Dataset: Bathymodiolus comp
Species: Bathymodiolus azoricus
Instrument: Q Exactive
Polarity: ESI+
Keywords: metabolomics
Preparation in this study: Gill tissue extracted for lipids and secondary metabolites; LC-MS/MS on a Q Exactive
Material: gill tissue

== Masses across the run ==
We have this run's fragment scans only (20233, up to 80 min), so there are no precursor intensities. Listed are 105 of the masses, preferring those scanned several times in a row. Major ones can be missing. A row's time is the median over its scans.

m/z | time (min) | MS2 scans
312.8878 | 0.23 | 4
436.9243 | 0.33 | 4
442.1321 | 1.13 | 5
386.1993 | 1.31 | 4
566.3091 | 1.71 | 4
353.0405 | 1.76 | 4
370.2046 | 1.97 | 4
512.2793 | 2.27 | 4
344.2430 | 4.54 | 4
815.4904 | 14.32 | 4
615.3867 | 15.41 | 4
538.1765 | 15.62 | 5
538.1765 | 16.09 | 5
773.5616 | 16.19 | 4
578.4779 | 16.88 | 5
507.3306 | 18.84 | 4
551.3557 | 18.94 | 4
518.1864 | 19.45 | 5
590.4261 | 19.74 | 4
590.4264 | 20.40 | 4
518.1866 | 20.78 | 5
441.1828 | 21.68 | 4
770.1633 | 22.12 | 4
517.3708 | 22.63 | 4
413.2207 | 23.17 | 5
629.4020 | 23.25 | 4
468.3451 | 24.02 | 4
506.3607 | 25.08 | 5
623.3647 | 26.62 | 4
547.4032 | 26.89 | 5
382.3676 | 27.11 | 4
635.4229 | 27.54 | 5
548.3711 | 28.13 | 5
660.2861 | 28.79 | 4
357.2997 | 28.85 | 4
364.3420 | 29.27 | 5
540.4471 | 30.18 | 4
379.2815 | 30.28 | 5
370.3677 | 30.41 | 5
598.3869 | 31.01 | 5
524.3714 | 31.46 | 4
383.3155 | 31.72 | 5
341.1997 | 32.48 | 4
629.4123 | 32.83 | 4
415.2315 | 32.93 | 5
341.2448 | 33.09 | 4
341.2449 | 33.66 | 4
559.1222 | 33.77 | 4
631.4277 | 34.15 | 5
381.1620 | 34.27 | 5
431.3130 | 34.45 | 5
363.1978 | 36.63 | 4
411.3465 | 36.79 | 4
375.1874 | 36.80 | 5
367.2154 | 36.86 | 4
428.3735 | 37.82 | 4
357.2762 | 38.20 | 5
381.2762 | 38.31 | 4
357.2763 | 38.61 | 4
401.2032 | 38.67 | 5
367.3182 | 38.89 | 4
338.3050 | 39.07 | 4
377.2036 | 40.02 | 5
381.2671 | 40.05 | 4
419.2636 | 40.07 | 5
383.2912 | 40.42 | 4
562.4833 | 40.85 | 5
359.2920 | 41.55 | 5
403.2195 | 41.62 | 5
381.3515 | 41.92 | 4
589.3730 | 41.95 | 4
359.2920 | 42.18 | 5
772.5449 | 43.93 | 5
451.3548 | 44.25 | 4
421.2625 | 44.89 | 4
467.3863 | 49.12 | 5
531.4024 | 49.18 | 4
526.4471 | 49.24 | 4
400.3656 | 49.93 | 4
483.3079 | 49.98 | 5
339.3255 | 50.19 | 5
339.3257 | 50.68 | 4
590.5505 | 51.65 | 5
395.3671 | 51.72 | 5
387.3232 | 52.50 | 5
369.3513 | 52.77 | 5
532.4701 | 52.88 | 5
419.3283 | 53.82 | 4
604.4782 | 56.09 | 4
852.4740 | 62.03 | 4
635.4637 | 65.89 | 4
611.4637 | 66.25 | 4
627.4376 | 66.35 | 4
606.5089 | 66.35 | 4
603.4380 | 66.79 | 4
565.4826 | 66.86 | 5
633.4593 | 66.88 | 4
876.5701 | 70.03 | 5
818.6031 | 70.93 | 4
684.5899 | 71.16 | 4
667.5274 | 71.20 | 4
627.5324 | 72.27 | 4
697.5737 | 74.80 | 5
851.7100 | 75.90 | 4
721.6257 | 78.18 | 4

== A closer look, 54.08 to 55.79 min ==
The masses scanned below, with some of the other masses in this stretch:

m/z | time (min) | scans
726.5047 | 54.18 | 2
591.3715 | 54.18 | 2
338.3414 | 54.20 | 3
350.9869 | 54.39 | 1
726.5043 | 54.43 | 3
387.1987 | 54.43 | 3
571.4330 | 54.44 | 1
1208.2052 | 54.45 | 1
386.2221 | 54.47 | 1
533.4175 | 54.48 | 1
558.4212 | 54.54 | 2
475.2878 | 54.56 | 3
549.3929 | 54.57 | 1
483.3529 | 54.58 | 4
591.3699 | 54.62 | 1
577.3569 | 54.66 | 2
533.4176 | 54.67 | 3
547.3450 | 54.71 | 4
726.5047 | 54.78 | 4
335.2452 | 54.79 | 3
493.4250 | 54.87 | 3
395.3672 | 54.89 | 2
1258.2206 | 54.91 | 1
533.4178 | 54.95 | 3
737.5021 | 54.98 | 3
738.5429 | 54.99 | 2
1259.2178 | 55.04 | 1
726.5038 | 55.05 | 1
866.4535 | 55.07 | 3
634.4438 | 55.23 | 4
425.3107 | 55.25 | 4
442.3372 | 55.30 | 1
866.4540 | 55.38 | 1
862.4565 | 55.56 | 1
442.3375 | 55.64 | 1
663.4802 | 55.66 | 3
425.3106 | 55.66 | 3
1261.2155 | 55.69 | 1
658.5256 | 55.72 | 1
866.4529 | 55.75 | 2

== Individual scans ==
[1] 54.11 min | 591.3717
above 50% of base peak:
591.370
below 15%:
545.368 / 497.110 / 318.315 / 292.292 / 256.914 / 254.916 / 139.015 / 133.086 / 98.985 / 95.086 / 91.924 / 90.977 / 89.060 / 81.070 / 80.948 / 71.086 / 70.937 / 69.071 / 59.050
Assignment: Losses from the precursor: CH2O2 to 545.368. By mass alone: 133.086 C6H13O3+, 95.086 C7H11+, 89.060 C4H9O2+, 81.070 C6H9+, 71.086 C5H11+, 69.071 C5H9+. Often a marker: 133.086 (polyethylene glycol unit), 89.060 (polyethylene glycol unit); isomers are possible.

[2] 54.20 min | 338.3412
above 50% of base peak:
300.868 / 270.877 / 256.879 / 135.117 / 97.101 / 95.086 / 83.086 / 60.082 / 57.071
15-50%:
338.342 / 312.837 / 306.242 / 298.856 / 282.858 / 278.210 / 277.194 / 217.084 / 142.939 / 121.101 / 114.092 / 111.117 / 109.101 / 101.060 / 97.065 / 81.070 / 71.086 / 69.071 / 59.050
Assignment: The ion is C22H44NO+. Possibly formed in the source.
Annotated peaks:
- 57.071: C4H9+
- 59.050: C3H7O+
- 60.082: C3H10N+
- 69.071: C5H9+
- 71.086: C5H11+
- 81.070: C6H9+
- 83.086: C6H11+
- 95.086: C7H11+
- 97.065: C6H9O+
- 97.101: C7H13+
- 109.101: C8H13+
- 111.117: C8H15+
- 114.092: C6H12NO+
- 121.101: C9H13+
- 135.117: C10H15+
- 338.342: C22H44NO+ (precursor)

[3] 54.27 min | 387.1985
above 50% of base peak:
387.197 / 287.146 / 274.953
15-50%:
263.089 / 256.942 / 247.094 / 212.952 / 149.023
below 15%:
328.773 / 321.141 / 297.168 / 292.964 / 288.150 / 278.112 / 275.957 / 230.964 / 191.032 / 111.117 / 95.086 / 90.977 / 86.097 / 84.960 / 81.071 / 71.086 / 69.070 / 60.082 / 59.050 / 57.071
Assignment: By mass alone: 149.023 C8H5O3+, 111.117 C8H15+, 86.097 C5H12N+, 69.070 C5H9+, 60.082 C3H10N+, 59.050 C3H7O+. Often a marker: 149.023 (phthalate); isomers are possible.

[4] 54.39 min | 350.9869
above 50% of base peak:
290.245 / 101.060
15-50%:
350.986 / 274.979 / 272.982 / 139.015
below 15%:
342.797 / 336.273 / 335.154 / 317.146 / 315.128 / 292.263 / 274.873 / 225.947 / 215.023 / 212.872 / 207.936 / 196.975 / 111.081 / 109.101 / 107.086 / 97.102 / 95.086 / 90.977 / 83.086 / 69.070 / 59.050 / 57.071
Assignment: Tentative composition C9H18Cl3NaO4P+. What was isolated is the M+2 isotope of that ion.

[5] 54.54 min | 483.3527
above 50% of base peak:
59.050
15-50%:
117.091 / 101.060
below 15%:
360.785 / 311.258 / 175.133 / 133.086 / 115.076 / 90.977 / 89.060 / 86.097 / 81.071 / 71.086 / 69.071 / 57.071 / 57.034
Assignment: [M+H]+ of C24H50O9; probably PPG (8), CC(O)COC(C)COC(C)COC(C)COC(C)COC(C)COC(C)COC(C)CO or a near isomer.
Ranked candidates for C24H50O9 [M+H]+:
- PPG (8), CC(O)COC(C)COC(C)COC(C)COC(C)COC(C)COC(C)COC(C)CO (0.21)
- CC(O)COC(C)COC(C)COC(C)COCC(C)OCC(C)OCC(C)OCC(C)O (0.13)
- something else (0.66)
Annotated peaks:
- 57.034: C3H5O+
- 57.071: C4H9+
- 59.050: C3H7O+
- 81.071: C6H9+
- 89.060: C4H9O2+
- 101.060: C5H9O2+
- 117.091: C6H13O2+

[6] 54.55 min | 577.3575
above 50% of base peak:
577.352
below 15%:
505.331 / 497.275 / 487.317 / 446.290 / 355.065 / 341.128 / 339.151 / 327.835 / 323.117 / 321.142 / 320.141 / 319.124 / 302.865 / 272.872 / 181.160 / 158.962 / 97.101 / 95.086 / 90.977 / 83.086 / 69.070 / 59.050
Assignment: By mass alone: 97.101 C7H13+, 95.086 C7H11+, 83.086 C6H11+, 69.070 C5H9+, 59.050 C3H7O+.

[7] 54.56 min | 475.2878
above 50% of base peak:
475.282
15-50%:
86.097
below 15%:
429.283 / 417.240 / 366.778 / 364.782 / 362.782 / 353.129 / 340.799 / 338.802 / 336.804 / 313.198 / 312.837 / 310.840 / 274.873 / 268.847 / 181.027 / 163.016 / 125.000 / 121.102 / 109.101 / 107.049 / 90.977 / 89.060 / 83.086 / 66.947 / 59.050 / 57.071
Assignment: Losses from the precursor: CH2O2 to 429.283. By mass alone: 121.102 C9H13+, 109.101 C8H13+, 107.049 C7H7O+, 89.060 C4H9O2+, 86.097 C5H12N+, 83.086 C6H11+, 59.050 C3H7O+.

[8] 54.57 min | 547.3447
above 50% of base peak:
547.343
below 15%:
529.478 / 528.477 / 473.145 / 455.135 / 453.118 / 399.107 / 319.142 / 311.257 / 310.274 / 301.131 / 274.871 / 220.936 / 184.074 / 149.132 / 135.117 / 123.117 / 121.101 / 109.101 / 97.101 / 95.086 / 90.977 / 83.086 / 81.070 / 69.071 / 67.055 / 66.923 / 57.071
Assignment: By mass alone: 135.117 C10H15+, 123.117 C9H15+, 121.101 C9H13+, 109.101 C8H13+, 97.101 C7H13+, 95.086 C7H11+, 83.086 C6H11+, 81.070 C6H9+, 69.071 C5H9+, 67.055 C5H7+, 57.071 C4H9+.

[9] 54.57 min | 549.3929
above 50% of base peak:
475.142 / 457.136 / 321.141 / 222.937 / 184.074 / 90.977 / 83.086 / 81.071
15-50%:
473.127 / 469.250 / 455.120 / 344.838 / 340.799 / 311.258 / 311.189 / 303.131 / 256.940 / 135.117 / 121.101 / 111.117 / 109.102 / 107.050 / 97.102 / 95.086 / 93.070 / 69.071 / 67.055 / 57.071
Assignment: By mass alone: 135.117 C10H15+, 121.101 C9H13+, 111.117 C8H15+, 109.102 C8H13+, 107.050 C7H7O+, 97.102 C7H13+, 95.086 C7H11+, 93.070 C7H9+, 83.086 C6H11+, 81.071 C6H9+, 69.071 C5H9+, 67.055 C5H7+.

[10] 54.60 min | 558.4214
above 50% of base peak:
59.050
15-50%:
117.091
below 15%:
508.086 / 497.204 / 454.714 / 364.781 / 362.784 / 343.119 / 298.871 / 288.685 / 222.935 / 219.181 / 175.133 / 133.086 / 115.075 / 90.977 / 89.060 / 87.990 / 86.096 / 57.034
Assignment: Tentatively PPG (9), CC(O)COC(C)COC(C)COC(C)COC(C)COC(C)COC(C)COC(C)COC(C)CO (C27H56O10, [M+NH4]+). Class: Organooxygen compounds.
Ranked candidates for C27H56O10 [M+NH4]+:
- PPG (9), CC(O)COC(C)COC(C)COC(C)COC(C)COC(C)COC(C)COC(C)COC(C)CO (0.57)
- something else (0.43)
Annotated peaks:
- 57.034: C3H5O+
- 59.050: C3H7O+
- 117.091: C6H13O2+

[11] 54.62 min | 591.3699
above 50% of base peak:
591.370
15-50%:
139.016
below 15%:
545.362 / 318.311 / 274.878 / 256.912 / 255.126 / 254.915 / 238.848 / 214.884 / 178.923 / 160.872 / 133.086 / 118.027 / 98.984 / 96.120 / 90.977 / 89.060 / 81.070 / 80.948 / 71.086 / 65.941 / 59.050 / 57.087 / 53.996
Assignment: By mass alone: 133.086 C6H13O3+, 89.060 C4H9O2+, 81.070 C6H9+, 71.086 C5H11+, 59.050 C3H7O+. Often a marker: 133.086 (polyethylene glycol unit), 89.060 (polyethylene glycol unit); isomers are possible.

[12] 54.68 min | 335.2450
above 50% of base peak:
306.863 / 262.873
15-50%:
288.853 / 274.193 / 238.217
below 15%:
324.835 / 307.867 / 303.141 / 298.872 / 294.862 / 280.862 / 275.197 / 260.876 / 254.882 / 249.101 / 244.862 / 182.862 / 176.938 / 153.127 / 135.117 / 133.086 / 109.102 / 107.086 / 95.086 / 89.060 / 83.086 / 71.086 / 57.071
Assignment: By mass alone: 135.117 C10H15+, 95.086 C7H11+, 89.060 C4H9O2+, 57.071 C4H9+.

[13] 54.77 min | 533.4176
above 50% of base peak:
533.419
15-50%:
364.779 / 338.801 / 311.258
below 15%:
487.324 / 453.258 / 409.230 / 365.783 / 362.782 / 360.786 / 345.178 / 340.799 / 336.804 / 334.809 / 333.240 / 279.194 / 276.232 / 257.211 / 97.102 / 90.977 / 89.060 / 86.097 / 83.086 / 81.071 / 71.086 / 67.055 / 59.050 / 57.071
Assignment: By mass alone: 97.102 C7H13+, 89.060 C4H9O2+, 86.097 C5H12N+, 83.086 C6H11+, 81.071 C6H9+, 71.086 C5H11+, 67.055 C5H7+, 59.050 C3H7O+.

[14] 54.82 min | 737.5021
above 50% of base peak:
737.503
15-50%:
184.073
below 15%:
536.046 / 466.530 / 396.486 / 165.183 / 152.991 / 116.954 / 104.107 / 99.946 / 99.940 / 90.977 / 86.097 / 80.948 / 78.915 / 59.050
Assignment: By mass alone: 104.107 C5H14NO+, 86.097 C5H12N+, 59.050 C3H7O+.

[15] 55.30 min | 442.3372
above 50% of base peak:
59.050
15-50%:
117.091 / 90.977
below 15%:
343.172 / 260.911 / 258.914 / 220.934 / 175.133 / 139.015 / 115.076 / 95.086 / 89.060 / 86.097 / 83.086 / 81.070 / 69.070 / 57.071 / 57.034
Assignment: PPG (7), CC(O)COC(C)COC(C)COC(C)COC(C)COC(C)COC(C)CO or a close isomer (C21H44O8, [M+NH4]+).
Ranked candidates for C21H44O8 [M+NH4]+:
- PPG (7), CC(O)COC(C)COC(C)COC(C)COC(C)COC(C)COC(C)CO (0.34)
- CC(O)COCC(C)OCC(C)OCC(C)OCC(C)OCC(C)OCC(C)O (0.06)
- something else (0.60)
Annotated peaks:
- 57.034: C3H5O+
- 57.071: C4H9+
- 59.050: C3H7O+
- 69.070: C5H9+
- 81.070: C6H9+
- 115.076: C6H11O2+
- 117.091: C6H13O2+
- 175.133: C9H19O3+

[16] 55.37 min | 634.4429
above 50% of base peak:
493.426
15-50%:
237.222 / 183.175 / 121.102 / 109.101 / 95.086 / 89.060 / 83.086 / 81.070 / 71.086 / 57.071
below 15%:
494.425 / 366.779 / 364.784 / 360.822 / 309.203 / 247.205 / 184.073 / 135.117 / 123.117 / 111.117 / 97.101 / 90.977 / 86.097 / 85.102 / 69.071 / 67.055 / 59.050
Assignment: The ion is C33H65NO8P+. Class: Glycerophospholipids.
Annotated peaks:
- 57.071: C4H9+
- 59.050: C3H7O+
- 67.055: C5H7+
- 69.071: C5H9+
- 71.086: C5H11+
- 81.070: C6H9+
- 83.086: C6H11+
- 85.102: C6H13+
- 86.097: C5H12N+
- 95.086: C7H11+
- 97.101: C7H13+
- 109.101: C8H13+
- 111.117: C8H15+
- 121.102: C9H13+
- 123.117: C9H15+
- 135.117: C10H15+
- 183.175: C12H23O+
- 184.073: C5H15NO4P+
- 237.222: C16H29O+
- 493.426: C31H57O4+

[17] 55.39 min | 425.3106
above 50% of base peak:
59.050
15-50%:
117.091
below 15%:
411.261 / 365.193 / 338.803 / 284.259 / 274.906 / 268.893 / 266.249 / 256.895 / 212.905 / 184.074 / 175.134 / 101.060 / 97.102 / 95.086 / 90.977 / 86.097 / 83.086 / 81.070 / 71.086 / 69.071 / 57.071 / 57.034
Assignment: Formula C21H44O8, ion [M+H]+. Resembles PPG (7) (C(C)(COC(C)COC(C)COC(C)COC(C)CO)OCC(C)OCC(C)O) but not peak for peak; possibly an isomer.
Annotated peaks:
- 57.034: C3H5O+
- 59.050: C3H7O+
- 117.091: C6H13O2+
- 175.134: C9H19O3+

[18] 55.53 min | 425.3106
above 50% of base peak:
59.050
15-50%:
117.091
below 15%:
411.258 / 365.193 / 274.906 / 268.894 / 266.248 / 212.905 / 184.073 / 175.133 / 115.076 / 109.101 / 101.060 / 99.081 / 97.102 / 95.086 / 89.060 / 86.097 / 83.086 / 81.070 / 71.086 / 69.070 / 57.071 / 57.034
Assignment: PPG (7), CC(O)COC(C)COC(C)COC(C)COC(C)COC(C)COC(C)CO or a close isomer (C21H44O8, [M+H]+).
Ranked candidates for C21H44O8 [M+H]+:
- PPG (7), CC(O)COC(C)COC(C)COC(C)COC(C)COC(C)COC(C)CO (0.47)
- something else (0.53)
Annotated peaks:
- 57.034: C3H5O+
- 57.071: C4H9+
- 59.050: C3H7O+
- 69.070: C5H9+
- 81.070: C6H9+
- 101.060: C5H9O2+
- 117.091: C6H13O2+

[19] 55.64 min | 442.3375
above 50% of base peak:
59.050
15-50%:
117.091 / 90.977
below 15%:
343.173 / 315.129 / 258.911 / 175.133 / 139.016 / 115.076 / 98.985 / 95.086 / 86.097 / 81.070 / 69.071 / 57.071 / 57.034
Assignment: PPG (7), CC(O)COC(C)COC(C)COC(C)COC(C)COC(C)COC(C)CO or a close isomer (C21H44O8, [M+NH4]+).
Ranked candidates for C21H44O8 [M+NH4]+:
- PPG (7), CC(O)COC(C)COC(C)COC(C)COC(C)COC(C)COC(C)CO (0.33)
- CC(O)COCC(C)OCC(C)OCC(C)OCC(C)OCC(C)OCC(C)O (0.06)
- something else (0.61)
Annotated peaks:
- 57.034: C3H5O+
- 59.050: C3H7O+
- 81.070: C6H9+
- 117.091: C6H13O2+
- 175.133: C9H19O3+

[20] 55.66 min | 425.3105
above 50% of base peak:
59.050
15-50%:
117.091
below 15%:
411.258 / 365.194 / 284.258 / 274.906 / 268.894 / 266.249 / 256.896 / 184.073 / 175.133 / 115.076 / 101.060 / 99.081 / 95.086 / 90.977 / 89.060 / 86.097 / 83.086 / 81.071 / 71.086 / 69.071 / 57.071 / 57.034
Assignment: PPG (7), CC(O)COC(C)COC(C)COC(C)COC(C)COC(C)COC(C)CO or a close isomer (C21H44O8, [M+H]+). Class: Organooxygen compounds.
Ranked candidates for C21H44O8 [M+H]+:
- PPG (7), CC(O)COC(C)COC(C)COC(C)COC(C)COC(C)COC(C)CO (0.48)
- something else (0.52)
Annotated peaks:
- 57.034: C3H5O+
- 57.071: C4H9+
- 59.050: C3H7O+
- 69.071: C5H9+
- 71.086: C5H11+
- 101.060: C5H9O2+
- 117.091: C6H13O2+

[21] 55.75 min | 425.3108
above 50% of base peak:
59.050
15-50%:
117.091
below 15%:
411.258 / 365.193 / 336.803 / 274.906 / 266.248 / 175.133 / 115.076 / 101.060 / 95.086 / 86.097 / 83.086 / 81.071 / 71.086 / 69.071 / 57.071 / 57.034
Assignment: PPG (7), CC(O)COC(C)COC(C)COC(C)COC(C)COC(C)COC(C)CO or a close isomer (C21H44O8, [M+H]+).
Ranked candidates for C21H44O8 [M+H]+:
- PPG (7), CC(O)COC(C)COC(C)COC(C)COC(C)COC(C)COC(C)CO (0.48)
- something else (0.52)
Annotated peaks:
- 57.034: C3H5O+
- 57.071: C4H9+
- 59.050: C3H7O+
- 101.060: C5H9O2+
- 117.091: C6H13O2+

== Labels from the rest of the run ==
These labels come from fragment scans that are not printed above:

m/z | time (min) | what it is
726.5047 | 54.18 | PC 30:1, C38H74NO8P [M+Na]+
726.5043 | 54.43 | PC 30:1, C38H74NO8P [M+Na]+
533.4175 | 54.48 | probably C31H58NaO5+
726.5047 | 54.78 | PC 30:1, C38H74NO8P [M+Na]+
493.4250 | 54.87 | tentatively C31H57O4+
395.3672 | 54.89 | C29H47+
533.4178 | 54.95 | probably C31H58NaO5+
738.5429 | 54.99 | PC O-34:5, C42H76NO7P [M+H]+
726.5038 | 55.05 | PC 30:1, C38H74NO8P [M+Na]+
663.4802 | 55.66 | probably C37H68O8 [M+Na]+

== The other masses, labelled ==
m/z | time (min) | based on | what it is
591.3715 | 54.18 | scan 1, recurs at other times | unknown (perhaps background, or a peak's tail)
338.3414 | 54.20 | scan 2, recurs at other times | C22H44NO+ (perhaps background, or a peak's tail)
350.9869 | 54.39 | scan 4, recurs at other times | perhaps an isotope peak of C9H18Cl3NaO4P+ (perhaps background, or a peak's tail)
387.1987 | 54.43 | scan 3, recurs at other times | unknown (perhaps background, or a peak's tail)
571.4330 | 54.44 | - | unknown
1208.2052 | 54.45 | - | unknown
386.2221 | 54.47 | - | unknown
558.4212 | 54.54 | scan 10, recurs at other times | tentatively PPG (9), C27H56O10 [M+NH4]+, usually a lab contaminant (perhaps background, or a peak's tail)
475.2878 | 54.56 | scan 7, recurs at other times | unknown (perhaps background, or a peak's tail)
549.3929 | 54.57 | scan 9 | unknown
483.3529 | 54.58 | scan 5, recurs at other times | likely PPG (8) or an isomer, C24H50O9 [M+H]+, usually a lab contaminant (perhaps background, or a peak's tail)
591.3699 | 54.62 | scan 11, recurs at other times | unknown (perhaps background, or a peak's tail)
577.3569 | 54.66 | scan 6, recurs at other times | unknown (perhaps background, or a peak's tail)
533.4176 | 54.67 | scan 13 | unknown
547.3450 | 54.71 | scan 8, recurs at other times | unknown (perhaps background, or a peak's tail)
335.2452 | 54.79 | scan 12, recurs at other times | unknown (perhaps background, or a peak's tail)
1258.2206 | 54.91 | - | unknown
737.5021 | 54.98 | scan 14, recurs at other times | unknown (perhaps background, or a peak's tail)
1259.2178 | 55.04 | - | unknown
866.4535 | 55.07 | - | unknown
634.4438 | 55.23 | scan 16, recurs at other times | C33H65NO8P+ (perhaps background, or a peak's tail)
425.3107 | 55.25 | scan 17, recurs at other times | tentatively PPG (7) or an isomer, C21H44O8 [M+H]+, usually a lab contaminant (perhaps background, or a peak's tail)
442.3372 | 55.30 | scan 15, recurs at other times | PPG (7) or an isomer, C21H44O8 [M+NH4]+, usually a lab contaminant (perhaps background, or a peak's tail)
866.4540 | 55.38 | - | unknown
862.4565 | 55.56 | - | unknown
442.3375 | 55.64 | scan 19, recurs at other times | PPG (7) or an isomer, C21H44O8 [M+NH4]+, usually a lab contaminant (perhaps background, or a peak's tail)
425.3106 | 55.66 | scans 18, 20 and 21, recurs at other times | PPG (7) or an isomer, C21H44O8 [M+H]+, usually a lab contaminant (perhaps background, or a peak's tail)
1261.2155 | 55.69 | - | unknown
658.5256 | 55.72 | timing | probably [M+NH4]+ of the molecule that gives 663.4802 (C37H68O8)
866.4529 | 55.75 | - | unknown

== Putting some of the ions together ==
- At 55.66 min, 2 masses probably come from one molecule, C37H68O8: 663.4802 [M+Na]+ and 658.5256 [M+NH4]+.